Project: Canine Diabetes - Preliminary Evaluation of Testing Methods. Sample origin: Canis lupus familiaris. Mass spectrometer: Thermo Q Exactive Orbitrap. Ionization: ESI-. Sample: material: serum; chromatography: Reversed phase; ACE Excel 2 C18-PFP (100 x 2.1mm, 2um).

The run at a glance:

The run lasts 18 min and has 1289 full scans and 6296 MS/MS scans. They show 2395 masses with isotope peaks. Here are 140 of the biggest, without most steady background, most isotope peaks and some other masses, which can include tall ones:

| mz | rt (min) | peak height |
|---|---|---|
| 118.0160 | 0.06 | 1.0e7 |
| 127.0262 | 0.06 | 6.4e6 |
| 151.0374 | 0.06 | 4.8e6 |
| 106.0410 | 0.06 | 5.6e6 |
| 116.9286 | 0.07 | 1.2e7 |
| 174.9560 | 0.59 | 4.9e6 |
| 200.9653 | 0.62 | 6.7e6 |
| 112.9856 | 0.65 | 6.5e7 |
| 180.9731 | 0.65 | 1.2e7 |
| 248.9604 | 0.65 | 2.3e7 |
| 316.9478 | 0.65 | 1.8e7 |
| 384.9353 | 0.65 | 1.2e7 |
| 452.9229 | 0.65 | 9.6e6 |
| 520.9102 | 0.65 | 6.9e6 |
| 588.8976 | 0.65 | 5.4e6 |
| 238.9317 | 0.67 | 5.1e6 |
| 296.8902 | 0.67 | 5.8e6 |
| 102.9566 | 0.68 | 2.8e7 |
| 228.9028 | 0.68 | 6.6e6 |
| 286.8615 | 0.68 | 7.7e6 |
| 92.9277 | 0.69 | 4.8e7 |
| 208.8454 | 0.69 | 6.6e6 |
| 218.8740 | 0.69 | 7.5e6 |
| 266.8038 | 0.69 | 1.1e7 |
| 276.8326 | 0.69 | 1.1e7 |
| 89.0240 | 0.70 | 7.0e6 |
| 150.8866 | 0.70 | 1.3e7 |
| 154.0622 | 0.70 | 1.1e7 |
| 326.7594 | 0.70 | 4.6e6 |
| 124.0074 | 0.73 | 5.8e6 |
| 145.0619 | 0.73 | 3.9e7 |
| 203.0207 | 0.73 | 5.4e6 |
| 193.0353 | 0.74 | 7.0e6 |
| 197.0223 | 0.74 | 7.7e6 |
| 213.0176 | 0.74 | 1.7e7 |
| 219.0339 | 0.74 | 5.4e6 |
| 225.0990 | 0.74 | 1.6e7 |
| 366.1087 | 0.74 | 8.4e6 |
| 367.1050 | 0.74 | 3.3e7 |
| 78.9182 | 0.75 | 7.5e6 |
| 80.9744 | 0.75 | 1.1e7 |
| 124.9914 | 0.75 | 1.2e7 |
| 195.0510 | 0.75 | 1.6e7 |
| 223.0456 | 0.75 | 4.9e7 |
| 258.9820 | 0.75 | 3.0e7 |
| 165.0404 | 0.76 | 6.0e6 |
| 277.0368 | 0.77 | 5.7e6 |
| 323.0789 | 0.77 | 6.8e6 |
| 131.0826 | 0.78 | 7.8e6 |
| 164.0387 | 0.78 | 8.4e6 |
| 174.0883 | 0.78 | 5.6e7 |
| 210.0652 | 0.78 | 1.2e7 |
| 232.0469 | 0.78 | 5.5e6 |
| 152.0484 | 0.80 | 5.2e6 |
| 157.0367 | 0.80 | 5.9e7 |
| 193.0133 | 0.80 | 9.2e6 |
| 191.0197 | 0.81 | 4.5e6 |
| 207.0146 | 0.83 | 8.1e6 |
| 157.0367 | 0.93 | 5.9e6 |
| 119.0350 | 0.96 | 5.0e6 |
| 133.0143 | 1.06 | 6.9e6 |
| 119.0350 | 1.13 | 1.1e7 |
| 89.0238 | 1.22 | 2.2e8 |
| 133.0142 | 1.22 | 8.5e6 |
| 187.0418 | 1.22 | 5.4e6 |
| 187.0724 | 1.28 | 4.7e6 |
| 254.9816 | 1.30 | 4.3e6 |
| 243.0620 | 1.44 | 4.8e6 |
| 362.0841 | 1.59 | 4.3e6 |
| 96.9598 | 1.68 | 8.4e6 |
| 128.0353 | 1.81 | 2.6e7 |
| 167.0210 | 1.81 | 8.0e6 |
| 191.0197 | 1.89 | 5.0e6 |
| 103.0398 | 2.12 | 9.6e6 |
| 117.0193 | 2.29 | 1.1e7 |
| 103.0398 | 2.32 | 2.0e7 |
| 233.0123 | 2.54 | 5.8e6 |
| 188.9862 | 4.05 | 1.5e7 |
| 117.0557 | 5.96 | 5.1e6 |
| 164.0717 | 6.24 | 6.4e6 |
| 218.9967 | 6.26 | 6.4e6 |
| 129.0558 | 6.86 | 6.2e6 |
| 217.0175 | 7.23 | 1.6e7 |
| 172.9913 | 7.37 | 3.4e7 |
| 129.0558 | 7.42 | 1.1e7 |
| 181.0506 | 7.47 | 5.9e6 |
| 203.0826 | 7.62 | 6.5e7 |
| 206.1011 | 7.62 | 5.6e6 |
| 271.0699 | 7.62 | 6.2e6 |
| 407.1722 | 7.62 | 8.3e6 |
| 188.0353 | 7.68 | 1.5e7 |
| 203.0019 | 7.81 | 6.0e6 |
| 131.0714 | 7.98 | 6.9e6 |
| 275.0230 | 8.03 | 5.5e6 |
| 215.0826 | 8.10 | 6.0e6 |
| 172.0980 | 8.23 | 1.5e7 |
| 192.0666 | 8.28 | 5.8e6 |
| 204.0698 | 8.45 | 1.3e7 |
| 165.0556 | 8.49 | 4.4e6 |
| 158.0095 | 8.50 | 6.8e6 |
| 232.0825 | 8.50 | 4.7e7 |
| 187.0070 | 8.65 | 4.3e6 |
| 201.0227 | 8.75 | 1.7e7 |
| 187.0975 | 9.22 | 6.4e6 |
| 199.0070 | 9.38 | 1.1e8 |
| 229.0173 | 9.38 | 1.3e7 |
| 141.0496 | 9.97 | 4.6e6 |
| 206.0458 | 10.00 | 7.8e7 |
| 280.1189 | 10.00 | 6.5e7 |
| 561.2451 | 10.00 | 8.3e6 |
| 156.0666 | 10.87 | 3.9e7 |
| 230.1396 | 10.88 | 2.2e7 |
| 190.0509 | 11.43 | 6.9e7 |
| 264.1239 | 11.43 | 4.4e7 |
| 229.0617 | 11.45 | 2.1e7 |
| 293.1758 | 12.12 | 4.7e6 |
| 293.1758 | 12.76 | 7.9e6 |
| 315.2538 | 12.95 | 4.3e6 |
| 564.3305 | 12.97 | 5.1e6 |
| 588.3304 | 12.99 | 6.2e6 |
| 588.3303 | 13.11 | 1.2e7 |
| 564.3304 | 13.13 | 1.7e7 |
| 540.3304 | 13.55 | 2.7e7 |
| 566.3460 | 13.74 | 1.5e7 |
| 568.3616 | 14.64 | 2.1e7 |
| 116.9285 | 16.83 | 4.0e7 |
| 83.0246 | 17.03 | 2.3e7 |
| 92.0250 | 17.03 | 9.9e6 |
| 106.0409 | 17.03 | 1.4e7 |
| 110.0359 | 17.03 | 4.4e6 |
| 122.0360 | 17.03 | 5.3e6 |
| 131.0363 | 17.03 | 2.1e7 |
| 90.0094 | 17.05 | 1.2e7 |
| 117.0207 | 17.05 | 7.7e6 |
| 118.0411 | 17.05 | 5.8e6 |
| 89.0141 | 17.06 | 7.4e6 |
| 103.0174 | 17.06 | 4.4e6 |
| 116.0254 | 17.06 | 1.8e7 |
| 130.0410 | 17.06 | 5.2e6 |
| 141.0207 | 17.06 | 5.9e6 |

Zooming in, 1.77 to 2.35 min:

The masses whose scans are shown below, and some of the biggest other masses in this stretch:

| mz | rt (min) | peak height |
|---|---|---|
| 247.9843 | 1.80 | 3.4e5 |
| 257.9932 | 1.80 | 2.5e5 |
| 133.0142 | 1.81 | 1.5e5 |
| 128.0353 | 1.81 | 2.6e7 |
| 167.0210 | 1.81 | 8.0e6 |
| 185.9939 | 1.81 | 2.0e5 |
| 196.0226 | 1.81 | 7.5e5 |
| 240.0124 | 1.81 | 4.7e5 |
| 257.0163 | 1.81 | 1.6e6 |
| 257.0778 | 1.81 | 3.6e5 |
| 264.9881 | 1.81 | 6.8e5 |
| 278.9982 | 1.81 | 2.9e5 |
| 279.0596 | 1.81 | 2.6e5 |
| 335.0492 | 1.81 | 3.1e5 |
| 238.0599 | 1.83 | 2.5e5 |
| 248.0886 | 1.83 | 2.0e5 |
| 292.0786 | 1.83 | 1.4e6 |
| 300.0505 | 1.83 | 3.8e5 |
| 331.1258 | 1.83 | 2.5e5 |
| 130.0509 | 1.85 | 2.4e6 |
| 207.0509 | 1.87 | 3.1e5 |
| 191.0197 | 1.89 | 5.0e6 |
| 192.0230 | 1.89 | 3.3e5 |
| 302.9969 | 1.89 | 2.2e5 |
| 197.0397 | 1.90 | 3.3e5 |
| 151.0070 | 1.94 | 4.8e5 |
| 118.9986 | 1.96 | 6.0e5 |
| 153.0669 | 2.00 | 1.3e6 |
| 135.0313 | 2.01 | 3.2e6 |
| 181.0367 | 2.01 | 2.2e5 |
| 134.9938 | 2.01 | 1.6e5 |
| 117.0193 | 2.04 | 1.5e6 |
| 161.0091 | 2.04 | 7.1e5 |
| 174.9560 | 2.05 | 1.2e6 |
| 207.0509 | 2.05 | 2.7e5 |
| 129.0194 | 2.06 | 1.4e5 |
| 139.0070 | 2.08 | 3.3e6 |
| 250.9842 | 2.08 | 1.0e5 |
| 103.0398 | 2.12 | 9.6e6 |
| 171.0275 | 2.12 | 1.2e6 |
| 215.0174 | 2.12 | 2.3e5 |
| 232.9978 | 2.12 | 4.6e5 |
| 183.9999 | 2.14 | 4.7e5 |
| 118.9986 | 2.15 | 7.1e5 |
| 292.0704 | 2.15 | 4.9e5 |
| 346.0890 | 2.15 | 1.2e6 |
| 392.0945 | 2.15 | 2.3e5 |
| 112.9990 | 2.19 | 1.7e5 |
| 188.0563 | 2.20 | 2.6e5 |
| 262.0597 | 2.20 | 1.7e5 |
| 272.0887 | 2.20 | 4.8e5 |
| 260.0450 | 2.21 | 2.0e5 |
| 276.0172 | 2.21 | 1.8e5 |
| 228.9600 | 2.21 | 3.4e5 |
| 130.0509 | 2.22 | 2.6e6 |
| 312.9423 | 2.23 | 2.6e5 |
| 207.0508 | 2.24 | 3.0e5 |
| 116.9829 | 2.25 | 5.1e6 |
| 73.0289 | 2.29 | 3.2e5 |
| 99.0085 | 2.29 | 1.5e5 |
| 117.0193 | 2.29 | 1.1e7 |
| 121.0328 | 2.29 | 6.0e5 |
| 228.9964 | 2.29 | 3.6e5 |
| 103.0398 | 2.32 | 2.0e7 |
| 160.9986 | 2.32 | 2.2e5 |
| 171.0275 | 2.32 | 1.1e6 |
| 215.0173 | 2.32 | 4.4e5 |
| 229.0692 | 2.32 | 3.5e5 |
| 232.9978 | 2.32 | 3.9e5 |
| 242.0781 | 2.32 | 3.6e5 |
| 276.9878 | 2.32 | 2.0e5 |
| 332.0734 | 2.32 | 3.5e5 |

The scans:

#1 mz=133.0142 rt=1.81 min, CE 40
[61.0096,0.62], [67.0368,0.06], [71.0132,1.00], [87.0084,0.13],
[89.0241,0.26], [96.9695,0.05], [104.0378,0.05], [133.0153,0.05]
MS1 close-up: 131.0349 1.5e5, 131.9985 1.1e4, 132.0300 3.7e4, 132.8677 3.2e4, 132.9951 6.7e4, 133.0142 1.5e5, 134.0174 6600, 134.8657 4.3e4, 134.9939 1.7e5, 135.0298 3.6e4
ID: Ion formula C4H5O5-; adduct and structure open.
Annotated peaks: 71.0132 C3H3O2- loss of CH2O3; 87.0084 C3H3O3- loss of CH2O2; 89.0241 C3H5O3- loss of CO2; 133.0153 C4H5O5- precursor

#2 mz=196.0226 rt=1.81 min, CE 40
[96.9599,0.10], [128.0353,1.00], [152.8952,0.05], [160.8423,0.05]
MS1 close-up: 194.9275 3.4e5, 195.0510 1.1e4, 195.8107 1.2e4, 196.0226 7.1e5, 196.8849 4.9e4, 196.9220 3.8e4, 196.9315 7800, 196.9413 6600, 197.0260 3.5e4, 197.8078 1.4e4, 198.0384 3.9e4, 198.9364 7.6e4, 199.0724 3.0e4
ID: Ion formula C6H7NNaO5-; adduct and structure open. Likely class: Carboxylic acids and derivatives. This ion alone may not settle the call.
Annotated peaks: 128.0353 C5H6NO3- loss of CHNaO2

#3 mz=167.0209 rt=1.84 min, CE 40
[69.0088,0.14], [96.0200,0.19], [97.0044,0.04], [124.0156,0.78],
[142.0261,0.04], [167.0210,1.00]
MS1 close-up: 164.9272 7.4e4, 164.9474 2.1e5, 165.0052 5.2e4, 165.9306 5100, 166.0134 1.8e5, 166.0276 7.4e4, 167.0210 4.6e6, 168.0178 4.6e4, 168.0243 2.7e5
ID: Level 2: Uric acid | C5H4N4O3 | [M-H]- | O=c1[nH]c(=O)c2[nH]c(=O)[nH]c2[nH]1.
Annotated peaks: 69.0088 C2HN2O- loss of C3H2N2O2; 96.0200 C3H2N3O- loss of C2HNO2; 97.0044 C3HN2O2- loss of C2H2N2O; 124.0156 C4H2N3O2- loss of HNCO; 167.0210 C5H3N4O3- precursor

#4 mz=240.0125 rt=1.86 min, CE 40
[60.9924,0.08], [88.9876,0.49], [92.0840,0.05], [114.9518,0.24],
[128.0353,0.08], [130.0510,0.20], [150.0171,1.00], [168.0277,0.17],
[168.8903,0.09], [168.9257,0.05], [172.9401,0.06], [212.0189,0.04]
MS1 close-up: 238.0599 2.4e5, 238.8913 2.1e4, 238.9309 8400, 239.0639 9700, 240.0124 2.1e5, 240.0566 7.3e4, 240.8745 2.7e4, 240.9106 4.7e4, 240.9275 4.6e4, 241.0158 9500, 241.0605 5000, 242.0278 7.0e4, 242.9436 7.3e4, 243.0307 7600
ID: Not annotated.

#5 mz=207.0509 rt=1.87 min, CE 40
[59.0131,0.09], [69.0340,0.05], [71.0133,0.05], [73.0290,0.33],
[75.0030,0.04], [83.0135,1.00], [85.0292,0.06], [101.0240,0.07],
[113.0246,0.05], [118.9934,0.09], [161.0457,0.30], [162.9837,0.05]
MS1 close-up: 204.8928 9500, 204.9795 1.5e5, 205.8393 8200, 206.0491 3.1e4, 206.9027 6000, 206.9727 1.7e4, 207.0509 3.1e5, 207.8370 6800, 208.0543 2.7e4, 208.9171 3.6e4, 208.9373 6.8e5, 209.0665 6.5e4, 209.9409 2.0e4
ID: Ion formula C7H11O7-; adduct and structure open.
Annotated peaks: 59.0131 C2H3O2-; 69.0340 C4H5O-; 71.0133 C3H3O2-; 73.0290 C3H5O2-; 83.0135 C4H3O2-; 85.0292 C4H5O2-; 101.0240 C4H5O3-; 113.0246 C5H5O3- loss of C2H6O4; 161.0457 C6H9O5- loss of CH2O2

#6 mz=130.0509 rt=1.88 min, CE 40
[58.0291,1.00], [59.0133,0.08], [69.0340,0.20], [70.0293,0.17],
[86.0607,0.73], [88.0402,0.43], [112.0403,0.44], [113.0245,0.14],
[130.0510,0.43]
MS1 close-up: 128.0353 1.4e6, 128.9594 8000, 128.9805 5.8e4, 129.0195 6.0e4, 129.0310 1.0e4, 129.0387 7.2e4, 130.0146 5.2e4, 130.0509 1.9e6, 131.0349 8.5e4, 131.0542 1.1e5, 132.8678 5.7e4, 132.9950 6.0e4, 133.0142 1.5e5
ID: Ion formula C5H8NO3-; adduct and structure open.
Annotated peaks: 58.0291 C2H4NO- loss of C3H4O2; 59.0133 C2H3O2- loss of C3H5NO; 69.0340 C4H5O- loss of CH3NO2; 70.0293 C3H4NO- loss of C2H4O2; 86.0607 C4H8NO- loss of CO2; 88.0402 C3H6NO2- loss of C2H2O; 112.0403 C5H6NO2- loss of H2O; 113.0245 C5H5O3- loss of NH3; 130.0510 C5H8NO3- precursor

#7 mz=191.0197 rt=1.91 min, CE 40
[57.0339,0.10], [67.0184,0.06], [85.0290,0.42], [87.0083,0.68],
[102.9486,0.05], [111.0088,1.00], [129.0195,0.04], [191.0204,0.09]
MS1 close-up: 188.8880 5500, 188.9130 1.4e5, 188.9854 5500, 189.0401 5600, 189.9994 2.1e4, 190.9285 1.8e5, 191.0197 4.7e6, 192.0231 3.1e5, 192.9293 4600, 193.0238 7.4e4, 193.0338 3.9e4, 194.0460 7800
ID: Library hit: Citric acid; C6H8O7; [M-H]-; O=C(O)CC(O)(CC(=O)O)C(=O)O.
Annotated peaks: 57.0339 C3H5O-; 67.0184 C4H3O-; 85.0290 C4H5O2-; 87.0083 C3H3O3-; 111.0088 C5H3O3- loss of CH4O4; 129.0195 C5H5O4- loss of CH2O3; 191.0204 C6H7O7- precursor

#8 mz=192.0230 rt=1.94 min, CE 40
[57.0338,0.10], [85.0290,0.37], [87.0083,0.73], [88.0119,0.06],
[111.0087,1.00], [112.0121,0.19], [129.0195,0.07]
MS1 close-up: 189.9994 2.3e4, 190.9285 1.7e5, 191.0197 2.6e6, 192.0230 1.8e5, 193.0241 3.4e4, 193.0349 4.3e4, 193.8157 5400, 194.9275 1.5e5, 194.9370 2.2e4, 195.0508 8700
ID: Likely Citric acid, O=C(O)CC(O)(CC(=O)O)C(=O)O (C6H8O7, [M-H]-). Likely class: Carboxylic acids and derivatives. The selected precursor is its M+1 isotope peak.

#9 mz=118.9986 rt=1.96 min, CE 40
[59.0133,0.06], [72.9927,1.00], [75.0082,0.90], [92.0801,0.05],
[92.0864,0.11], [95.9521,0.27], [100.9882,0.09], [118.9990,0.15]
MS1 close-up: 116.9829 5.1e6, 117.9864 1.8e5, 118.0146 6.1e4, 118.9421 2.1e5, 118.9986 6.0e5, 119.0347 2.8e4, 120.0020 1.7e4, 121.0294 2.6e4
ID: Ion formula C3H3O5-; adduct and structure open.
Annotated peaks: 72.9927 C2HO3- loss of CH2O2; 75.0082 C2H3O3- loss of CO2; 100.9882 C3HO4- loss of H2O; 118.9990 C3H3O5- precursor

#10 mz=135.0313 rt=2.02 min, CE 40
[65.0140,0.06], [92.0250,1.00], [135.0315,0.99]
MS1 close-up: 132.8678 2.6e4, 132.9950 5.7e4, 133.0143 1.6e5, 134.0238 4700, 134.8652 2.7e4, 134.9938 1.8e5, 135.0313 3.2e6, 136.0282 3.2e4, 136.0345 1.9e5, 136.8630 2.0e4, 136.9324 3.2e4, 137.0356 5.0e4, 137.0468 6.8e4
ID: Ion formula C5H3N4O-; adduct and structure open. Likely class: Imidazopyrimidines.
Annotated peaks: 65.0140 C3HN2- loss of C2H2N2O; 92.0250 C4H2N3- loss of HNCO; 135.0315 C5H3N4O- precursor

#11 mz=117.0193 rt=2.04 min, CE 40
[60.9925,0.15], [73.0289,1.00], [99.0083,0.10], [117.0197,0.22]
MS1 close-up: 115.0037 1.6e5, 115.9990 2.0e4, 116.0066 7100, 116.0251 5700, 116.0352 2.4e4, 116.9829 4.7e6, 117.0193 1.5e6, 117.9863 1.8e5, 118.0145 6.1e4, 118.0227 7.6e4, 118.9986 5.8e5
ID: Ion formula C4H5O4-; adduct and structure open.
Annotated peaks: 60.9925 CHO3- loss of C3H4O; 73.0289 C3H5O2- loss of CO2; 99.0083 C4H3O3- loss of H2O; 117.0197 C4H5O4- precursor

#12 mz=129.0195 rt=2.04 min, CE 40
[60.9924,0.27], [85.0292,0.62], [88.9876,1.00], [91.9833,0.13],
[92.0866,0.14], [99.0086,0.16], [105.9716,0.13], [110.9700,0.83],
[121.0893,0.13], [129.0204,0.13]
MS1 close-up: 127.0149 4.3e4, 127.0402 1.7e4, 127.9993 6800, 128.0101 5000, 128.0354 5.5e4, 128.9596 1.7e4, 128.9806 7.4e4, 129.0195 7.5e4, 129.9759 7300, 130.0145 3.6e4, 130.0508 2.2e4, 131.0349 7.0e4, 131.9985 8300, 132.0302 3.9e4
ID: Ion formula C5H5O4-; adduct and structure open.
Annotated peaks: 60.9924 CHO3- loss of C4H4O; 85.0292 C4H5O2- loss of CO2; 88.9876 C2HO4- loss of C3H4; 99.0086 C4H3O3- loss of CH2O; 129.0204 C5H5O4- precursor

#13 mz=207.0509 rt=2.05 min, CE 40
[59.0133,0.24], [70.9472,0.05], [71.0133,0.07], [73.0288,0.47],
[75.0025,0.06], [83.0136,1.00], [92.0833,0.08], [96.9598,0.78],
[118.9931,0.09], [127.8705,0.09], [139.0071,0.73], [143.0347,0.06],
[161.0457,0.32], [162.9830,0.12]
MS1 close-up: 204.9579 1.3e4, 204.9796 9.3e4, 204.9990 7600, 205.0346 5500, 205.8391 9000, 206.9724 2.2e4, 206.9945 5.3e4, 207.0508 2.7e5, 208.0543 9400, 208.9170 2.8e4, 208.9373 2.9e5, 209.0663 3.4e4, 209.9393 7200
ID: Ion formula C7H11O7-; adduct and structure open.
Annotated peaks: 59.0133 C2H3O2-; 71.0133 C3H3O2-; 73.0288 C3H5O2-; 83.0136 C4H3O2-; 143.0347 C6H7O4- loss of CH2O2 + H2O; 161.0457 C6H9O5- loss of CH2O2

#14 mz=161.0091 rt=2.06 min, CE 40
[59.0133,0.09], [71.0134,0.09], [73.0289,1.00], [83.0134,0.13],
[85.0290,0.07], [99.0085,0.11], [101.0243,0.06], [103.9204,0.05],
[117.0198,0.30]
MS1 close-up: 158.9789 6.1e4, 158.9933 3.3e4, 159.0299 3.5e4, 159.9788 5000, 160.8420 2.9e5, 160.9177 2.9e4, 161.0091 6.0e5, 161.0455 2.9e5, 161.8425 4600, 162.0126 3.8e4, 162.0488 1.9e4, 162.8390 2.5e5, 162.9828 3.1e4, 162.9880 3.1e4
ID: Ion formula C5H5O6-; adduct and structure open.
Annotated peaks: 59.0133 C2H3O2-; 71.0134 C3H3O2- loss of C2H2O4; 73.0289 C3H5O2- loss of C2O4; 83.0134 C4H3O2- loss of CH2O4; 99.0085 C4H3O3- loss of CH2O3; 117.0198 C4H5O4- loss of CO2

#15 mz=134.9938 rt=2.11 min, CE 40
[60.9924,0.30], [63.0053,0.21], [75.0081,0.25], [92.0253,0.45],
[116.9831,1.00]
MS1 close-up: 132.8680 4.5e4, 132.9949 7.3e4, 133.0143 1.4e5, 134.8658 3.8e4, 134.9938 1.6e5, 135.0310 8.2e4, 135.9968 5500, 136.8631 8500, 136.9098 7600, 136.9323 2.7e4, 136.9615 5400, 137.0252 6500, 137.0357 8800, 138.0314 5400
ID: Ion formula C3H3O6-; adduct and structure open. This ion alone may not settle the call.
Annotated peaks: 60.9924 CHO3- loss of C2H2O3; 116.9831 C3HO5- loss of H2O

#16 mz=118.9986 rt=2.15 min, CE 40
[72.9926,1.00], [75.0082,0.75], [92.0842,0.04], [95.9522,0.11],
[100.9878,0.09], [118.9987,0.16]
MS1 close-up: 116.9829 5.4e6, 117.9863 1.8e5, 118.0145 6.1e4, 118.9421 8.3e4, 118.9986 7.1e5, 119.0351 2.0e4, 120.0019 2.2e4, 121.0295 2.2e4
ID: Ion formula C3H3O5-; adduct and structure open.
Annotated peaks: 72.9926 C2HO3- loss of CH2O2; 75.0082 C2H3O3- loss of CO2; 100.9878 C3HO4- loss of H2O; 118.9987 C3H3O5- precursor

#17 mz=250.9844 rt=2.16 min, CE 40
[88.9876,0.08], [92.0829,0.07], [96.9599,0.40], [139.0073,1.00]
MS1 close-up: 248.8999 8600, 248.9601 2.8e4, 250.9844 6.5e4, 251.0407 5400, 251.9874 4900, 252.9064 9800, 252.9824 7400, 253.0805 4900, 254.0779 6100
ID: Best ion formula, uncertain: C5H8NaO8S-. This ion alone may not settle the call.
Annotated peaks: 88.9876 C2HO4-; 96.9599 HO4S-; 139.0073 C3H7O4S-

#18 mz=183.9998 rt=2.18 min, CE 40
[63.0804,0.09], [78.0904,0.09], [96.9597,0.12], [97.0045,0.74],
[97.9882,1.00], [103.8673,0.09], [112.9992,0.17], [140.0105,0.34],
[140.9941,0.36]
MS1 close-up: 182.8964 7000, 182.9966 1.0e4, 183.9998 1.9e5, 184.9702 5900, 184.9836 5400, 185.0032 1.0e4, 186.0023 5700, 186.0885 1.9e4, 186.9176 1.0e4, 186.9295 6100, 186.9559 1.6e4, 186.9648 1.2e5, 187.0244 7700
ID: C5H2N3O5-; most likely C5H3N3O5 as [M-H]-. No structure assigned.
Annotated peaks: 97.0045 C3HN2O2- loss of C2HNO3; 97.9882 C3NO3- loss of C2H2N2O2; 112.9992 C3HN2O3- loss of C2HNO2; 140.0105 C4H2N3O3- loss of CO2; 140.9941 C4HN2O4- loss of HNCO
Possible structures for C5H3N3O5 [M-H]- (probability): O=C=NC1(O)C(=O)NC(=O)NC1=O (in silico), p=0.07; O=C1NC(=O)C2(N1)OC(=O)NC2=O (in silico), p=0.03; none of these, p=0.90

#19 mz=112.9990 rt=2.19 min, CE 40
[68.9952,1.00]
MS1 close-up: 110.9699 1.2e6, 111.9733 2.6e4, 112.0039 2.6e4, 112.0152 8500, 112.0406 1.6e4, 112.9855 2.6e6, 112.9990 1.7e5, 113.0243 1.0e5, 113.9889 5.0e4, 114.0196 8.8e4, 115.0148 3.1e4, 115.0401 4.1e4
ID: Ion formula C3HN2O3-; adduct and structure open. Some main peaks are unassigned, so the spectrum may be mixed. The spectrum may be mixed.

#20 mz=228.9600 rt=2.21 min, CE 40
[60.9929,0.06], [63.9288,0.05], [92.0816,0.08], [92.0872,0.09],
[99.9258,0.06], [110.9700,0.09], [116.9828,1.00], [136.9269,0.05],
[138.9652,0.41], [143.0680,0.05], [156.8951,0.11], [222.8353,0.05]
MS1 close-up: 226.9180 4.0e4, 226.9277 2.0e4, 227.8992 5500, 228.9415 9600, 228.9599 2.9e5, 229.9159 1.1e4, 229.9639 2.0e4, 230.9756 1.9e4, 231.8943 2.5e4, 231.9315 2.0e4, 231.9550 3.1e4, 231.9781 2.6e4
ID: Reads as inorganic or metal-containing ion.

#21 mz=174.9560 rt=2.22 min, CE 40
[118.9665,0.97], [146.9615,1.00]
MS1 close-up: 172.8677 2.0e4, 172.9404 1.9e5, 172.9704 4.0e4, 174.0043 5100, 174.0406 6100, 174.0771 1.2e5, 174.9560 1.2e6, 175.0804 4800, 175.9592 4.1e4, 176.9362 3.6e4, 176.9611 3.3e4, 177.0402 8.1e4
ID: Probably not a sample metabolite as such: calcium adduct ion, CaC3H3O6-.

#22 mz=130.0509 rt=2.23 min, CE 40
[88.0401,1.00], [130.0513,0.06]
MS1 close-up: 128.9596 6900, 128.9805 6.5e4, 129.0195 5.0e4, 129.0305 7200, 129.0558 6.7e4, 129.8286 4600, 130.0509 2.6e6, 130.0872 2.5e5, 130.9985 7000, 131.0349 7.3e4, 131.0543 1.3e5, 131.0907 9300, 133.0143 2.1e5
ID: Likely N-acetylalanine, CC(=O)NC(C)C(=O)O (C5H9NO3, [M-H]-). Likely class: Carboxylic acids and derivatives. This scan alone may not settle the call.
Annotated peaks: 88.0401 C3H6NO2- loss of C2H2O; 130.0513 C5H8NO3- precursor
Possible structures for C5H9NO3 [M-H]- (probability): N-acetylalanine, CC(=O)NC(C)C(=O)O, p=0.73; none of these, p=0.27

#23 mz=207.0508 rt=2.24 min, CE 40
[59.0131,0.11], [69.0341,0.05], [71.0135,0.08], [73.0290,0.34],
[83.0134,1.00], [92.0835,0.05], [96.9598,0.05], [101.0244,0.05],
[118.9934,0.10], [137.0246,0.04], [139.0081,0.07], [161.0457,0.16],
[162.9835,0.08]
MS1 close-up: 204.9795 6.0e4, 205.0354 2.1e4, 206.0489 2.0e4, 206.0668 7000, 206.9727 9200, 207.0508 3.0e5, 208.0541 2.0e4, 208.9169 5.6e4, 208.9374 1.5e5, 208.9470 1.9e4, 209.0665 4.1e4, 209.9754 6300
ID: Ion formula C7H11O7-; adduct and structure open.
Annotated peaks: 59.0131 C2H3O2-; 69.0341 C4H5O-; 71.0135 C3H3O2-; 73.0290 C3H5O2-; 83.0134 C4H3O2-; 101.0244 C4H5O3-; 161.0457 C6H9O5- loss of CH2O2

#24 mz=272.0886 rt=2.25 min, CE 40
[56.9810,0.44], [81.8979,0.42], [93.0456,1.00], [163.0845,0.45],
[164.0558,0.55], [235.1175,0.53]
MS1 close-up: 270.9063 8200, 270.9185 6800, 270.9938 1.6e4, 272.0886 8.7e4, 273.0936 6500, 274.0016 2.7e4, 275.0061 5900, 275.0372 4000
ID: Ion formula C10H14N3O6-; adduct and structure open. This scan alone may not settle the call.

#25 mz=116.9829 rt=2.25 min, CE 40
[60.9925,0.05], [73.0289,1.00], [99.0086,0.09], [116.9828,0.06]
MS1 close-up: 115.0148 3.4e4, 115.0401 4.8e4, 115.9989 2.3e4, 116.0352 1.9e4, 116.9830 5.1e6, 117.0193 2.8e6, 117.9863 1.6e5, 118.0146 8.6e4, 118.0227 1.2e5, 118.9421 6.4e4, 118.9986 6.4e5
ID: Best ion formula, uncertain: C3HO5-. Some main peaks are unassigned, so the spectrum may be mixed.

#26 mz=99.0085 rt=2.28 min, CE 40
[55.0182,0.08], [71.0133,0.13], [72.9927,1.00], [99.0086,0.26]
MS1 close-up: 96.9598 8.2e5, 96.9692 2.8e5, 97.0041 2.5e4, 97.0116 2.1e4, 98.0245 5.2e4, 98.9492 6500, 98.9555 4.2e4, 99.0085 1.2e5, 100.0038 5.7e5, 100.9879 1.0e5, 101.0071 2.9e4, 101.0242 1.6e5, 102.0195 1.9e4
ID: C4H3O3-; most likely C4H4O3 as [M-H]-. No structure assigned.
Annotated peaks: 55.0182 C3H3O- loss of CO2; 71.0133 C3H3O2- loss of CO; 72.9927 C2HO3- loss of C2H2; 99.0086 C4H3O3- precursor
Possible structures for C4H4O3 [M-H]- (probability): 2-hydroxybut-3-ynoic acid, C#CC(O)C(=O)O, p=0.44; 2H-oxete-2-carboxylic acid, O=C(O)C1C=CO1, p=0.05; none of these, p=0.51

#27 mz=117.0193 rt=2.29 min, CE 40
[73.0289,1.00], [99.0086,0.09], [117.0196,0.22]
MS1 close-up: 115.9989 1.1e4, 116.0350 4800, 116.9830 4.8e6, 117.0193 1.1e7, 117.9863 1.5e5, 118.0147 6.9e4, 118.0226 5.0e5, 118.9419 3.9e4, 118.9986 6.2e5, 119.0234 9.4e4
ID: Ion formula C4H5O4-; adduct and structure open.
Annotated peaks: 73.0289 C3H5O2- loss of CO2; 99.0086 C4H3O3- loss of H2O; 117.0196 C4H5O4- precursor

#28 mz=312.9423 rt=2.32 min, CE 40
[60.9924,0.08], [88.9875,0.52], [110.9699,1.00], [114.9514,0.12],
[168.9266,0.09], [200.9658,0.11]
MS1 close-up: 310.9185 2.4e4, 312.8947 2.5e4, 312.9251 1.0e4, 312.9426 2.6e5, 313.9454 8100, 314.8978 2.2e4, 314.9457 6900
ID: Reads as inorganic or metal-containing ion.

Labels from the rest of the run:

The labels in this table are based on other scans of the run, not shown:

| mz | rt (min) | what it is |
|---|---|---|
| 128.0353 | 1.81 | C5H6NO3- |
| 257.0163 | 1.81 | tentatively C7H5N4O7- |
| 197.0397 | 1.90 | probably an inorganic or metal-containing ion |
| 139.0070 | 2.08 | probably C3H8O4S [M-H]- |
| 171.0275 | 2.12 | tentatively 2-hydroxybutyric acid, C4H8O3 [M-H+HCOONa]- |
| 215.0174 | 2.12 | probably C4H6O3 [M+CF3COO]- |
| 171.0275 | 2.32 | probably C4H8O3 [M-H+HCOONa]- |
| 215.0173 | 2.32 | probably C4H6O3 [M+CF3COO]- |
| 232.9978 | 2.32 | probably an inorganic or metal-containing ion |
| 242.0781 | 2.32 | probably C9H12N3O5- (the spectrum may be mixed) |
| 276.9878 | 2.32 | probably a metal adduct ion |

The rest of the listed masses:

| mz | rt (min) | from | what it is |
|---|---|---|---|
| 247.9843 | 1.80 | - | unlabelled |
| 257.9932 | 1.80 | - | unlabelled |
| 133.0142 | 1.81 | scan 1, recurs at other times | C4H5O5- (perhaps background, or a peak's tail) |
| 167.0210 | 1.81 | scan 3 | putatively Uric acid, C5H4N4O3 [M-H]- |
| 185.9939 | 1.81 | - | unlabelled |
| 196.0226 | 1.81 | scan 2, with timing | probably [M-H+HCOONa]- of the molecule that gives 128.0353 (C5H7NO3) |
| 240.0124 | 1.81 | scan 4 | unlabelled |
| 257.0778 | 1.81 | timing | probably [2M-H]- of the molecule that gives 128.0353 (C5H7NO3) |
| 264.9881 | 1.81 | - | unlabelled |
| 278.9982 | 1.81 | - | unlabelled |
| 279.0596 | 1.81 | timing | probably [2M+Na-2H]- of the molecule that gives 128.0353 (C5H7NO3) |
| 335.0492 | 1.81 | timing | probably [2M-H]- of the molecule that gives 167.0210 (putatively Uric acid) |
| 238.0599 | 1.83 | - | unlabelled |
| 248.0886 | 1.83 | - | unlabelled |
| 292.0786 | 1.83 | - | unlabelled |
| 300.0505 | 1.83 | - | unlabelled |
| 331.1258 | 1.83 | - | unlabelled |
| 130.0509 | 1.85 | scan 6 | C5H8NO3- |
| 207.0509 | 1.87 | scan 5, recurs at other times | C7H11O7- (perhaps background, or a peak's tail) |
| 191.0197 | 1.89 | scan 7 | putatively Citric acid, C6H8O7 [M-H]- |
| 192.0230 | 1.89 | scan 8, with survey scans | probably an isotope peak of 191.0197 |
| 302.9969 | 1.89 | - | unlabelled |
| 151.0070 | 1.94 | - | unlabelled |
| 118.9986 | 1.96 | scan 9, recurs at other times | C3H3O5- (perhaps background, or a peak's tail) |
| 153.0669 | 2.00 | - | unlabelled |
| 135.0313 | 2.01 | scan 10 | C5H3N4O- |
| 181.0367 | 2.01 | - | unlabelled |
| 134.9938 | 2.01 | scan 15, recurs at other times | probably C3H3O6- (perhaps background, or a peak's tail) |
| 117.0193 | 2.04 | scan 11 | C4H5O4- |
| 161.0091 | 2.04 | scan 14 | C5H5O6- |
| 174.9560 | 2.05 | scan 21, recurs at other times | probably a calcium adduct ion (perhaps background, or a peak's tail) |
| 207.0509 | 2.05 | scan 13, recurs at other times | C7H11O7- (perhaps background, or a peak's tail) |
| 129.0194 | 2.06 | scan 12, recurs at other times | C5H5O4- (perhaps background, or a peak's tail) |
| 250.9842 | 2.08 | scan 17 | tentatively C5H8NaO8S- |
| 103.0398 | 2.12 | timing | probably [M-H]- of the molecule that gives 171.0275 (tentatively 2-hydroxybutyric acid) |
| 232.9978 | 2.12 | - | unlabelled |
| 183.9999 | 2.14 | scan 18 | probably C5H3N3O5 [M-H]- |
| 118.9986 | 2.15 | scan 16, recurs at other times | C3H3O5- (perhaps background, or a peak's tail) |
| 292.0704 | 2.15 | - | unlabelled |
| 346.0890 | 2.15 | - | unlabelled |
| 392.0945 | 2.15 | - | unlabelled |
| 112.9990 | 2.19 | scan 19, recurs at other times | probably C3HN2O3- (the spectrum may be mixed) (perhaps background, or a peak's tail) |
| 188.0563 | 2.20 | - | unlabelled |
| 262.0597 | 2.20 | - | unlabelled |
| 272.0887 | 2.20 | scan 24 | probably C10H14N3O6- |
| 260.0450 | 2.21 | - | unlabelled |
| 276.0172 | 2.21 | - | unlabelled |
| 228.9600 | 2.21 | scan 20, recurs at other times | probably an inorganic or metal-containing ion (perhaps background, or a peak's tail) |
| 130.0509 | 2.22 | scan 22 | likely N-acetylalanine, C5H9NO3 [M-H]- |
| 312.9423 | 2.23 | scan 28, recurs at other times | probably an inorganic or metal-containing ion (perhaps background, or a peak's tail) |
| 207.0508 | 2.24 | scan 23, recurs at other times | C7H11O7- (perhaps background, or a peak's tail) |
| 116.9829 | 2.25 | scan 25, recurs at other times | tentatively C3HO5- (the spectrum may be mixed) (perhaps background, or a peak's tail) |
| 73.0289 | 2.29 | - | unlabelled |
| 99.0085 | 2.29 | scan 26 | probably C4H4O3 [M-H]- |
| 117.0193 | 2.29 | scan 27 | C4H5O4- |
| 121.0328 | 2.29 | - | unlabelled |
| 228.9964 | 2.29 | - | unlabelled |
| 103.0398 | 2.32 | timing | probably [M-H]- of the molecule that gives 171.0275 (C4H8O3) |
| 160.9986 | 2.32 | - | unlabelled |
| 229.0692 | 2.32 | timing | probably [2M+Na-2H]- of the molecule that gives 171.0275 (C4H8O3) |
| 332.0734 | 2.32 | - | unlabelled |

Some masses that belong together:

- At 1.81 min, 2 masses probably come from one molecule, putatively Uric acid (C5H4N4O3): 167.0210 [M-H]- and 335.0492 [2M-H]-.
- At 1.81 min, 4 masses probably come from one molecule, C5H7NO3: 128.0353 [M-H]-, 196.0226 [M-H+HCOONa]-, 257.0778 [2M-H]- and 279.0596 [2M+Na-2H]-.
- At 2.12 min, 2 masses probably come from one molecule, tentatively 2-hydroxybutyric acid (C4H8O3): 171.0275 [M-H+HCOONa]- and 103.0398 [M-H]-.
- At 2.32 min, 3 masses probably come from one molecule, C4H8O3: 171.0275 [M-H+HCOONa]-, 103.0398 [M-H]- and 229.0692 [2M+Na-2H]-.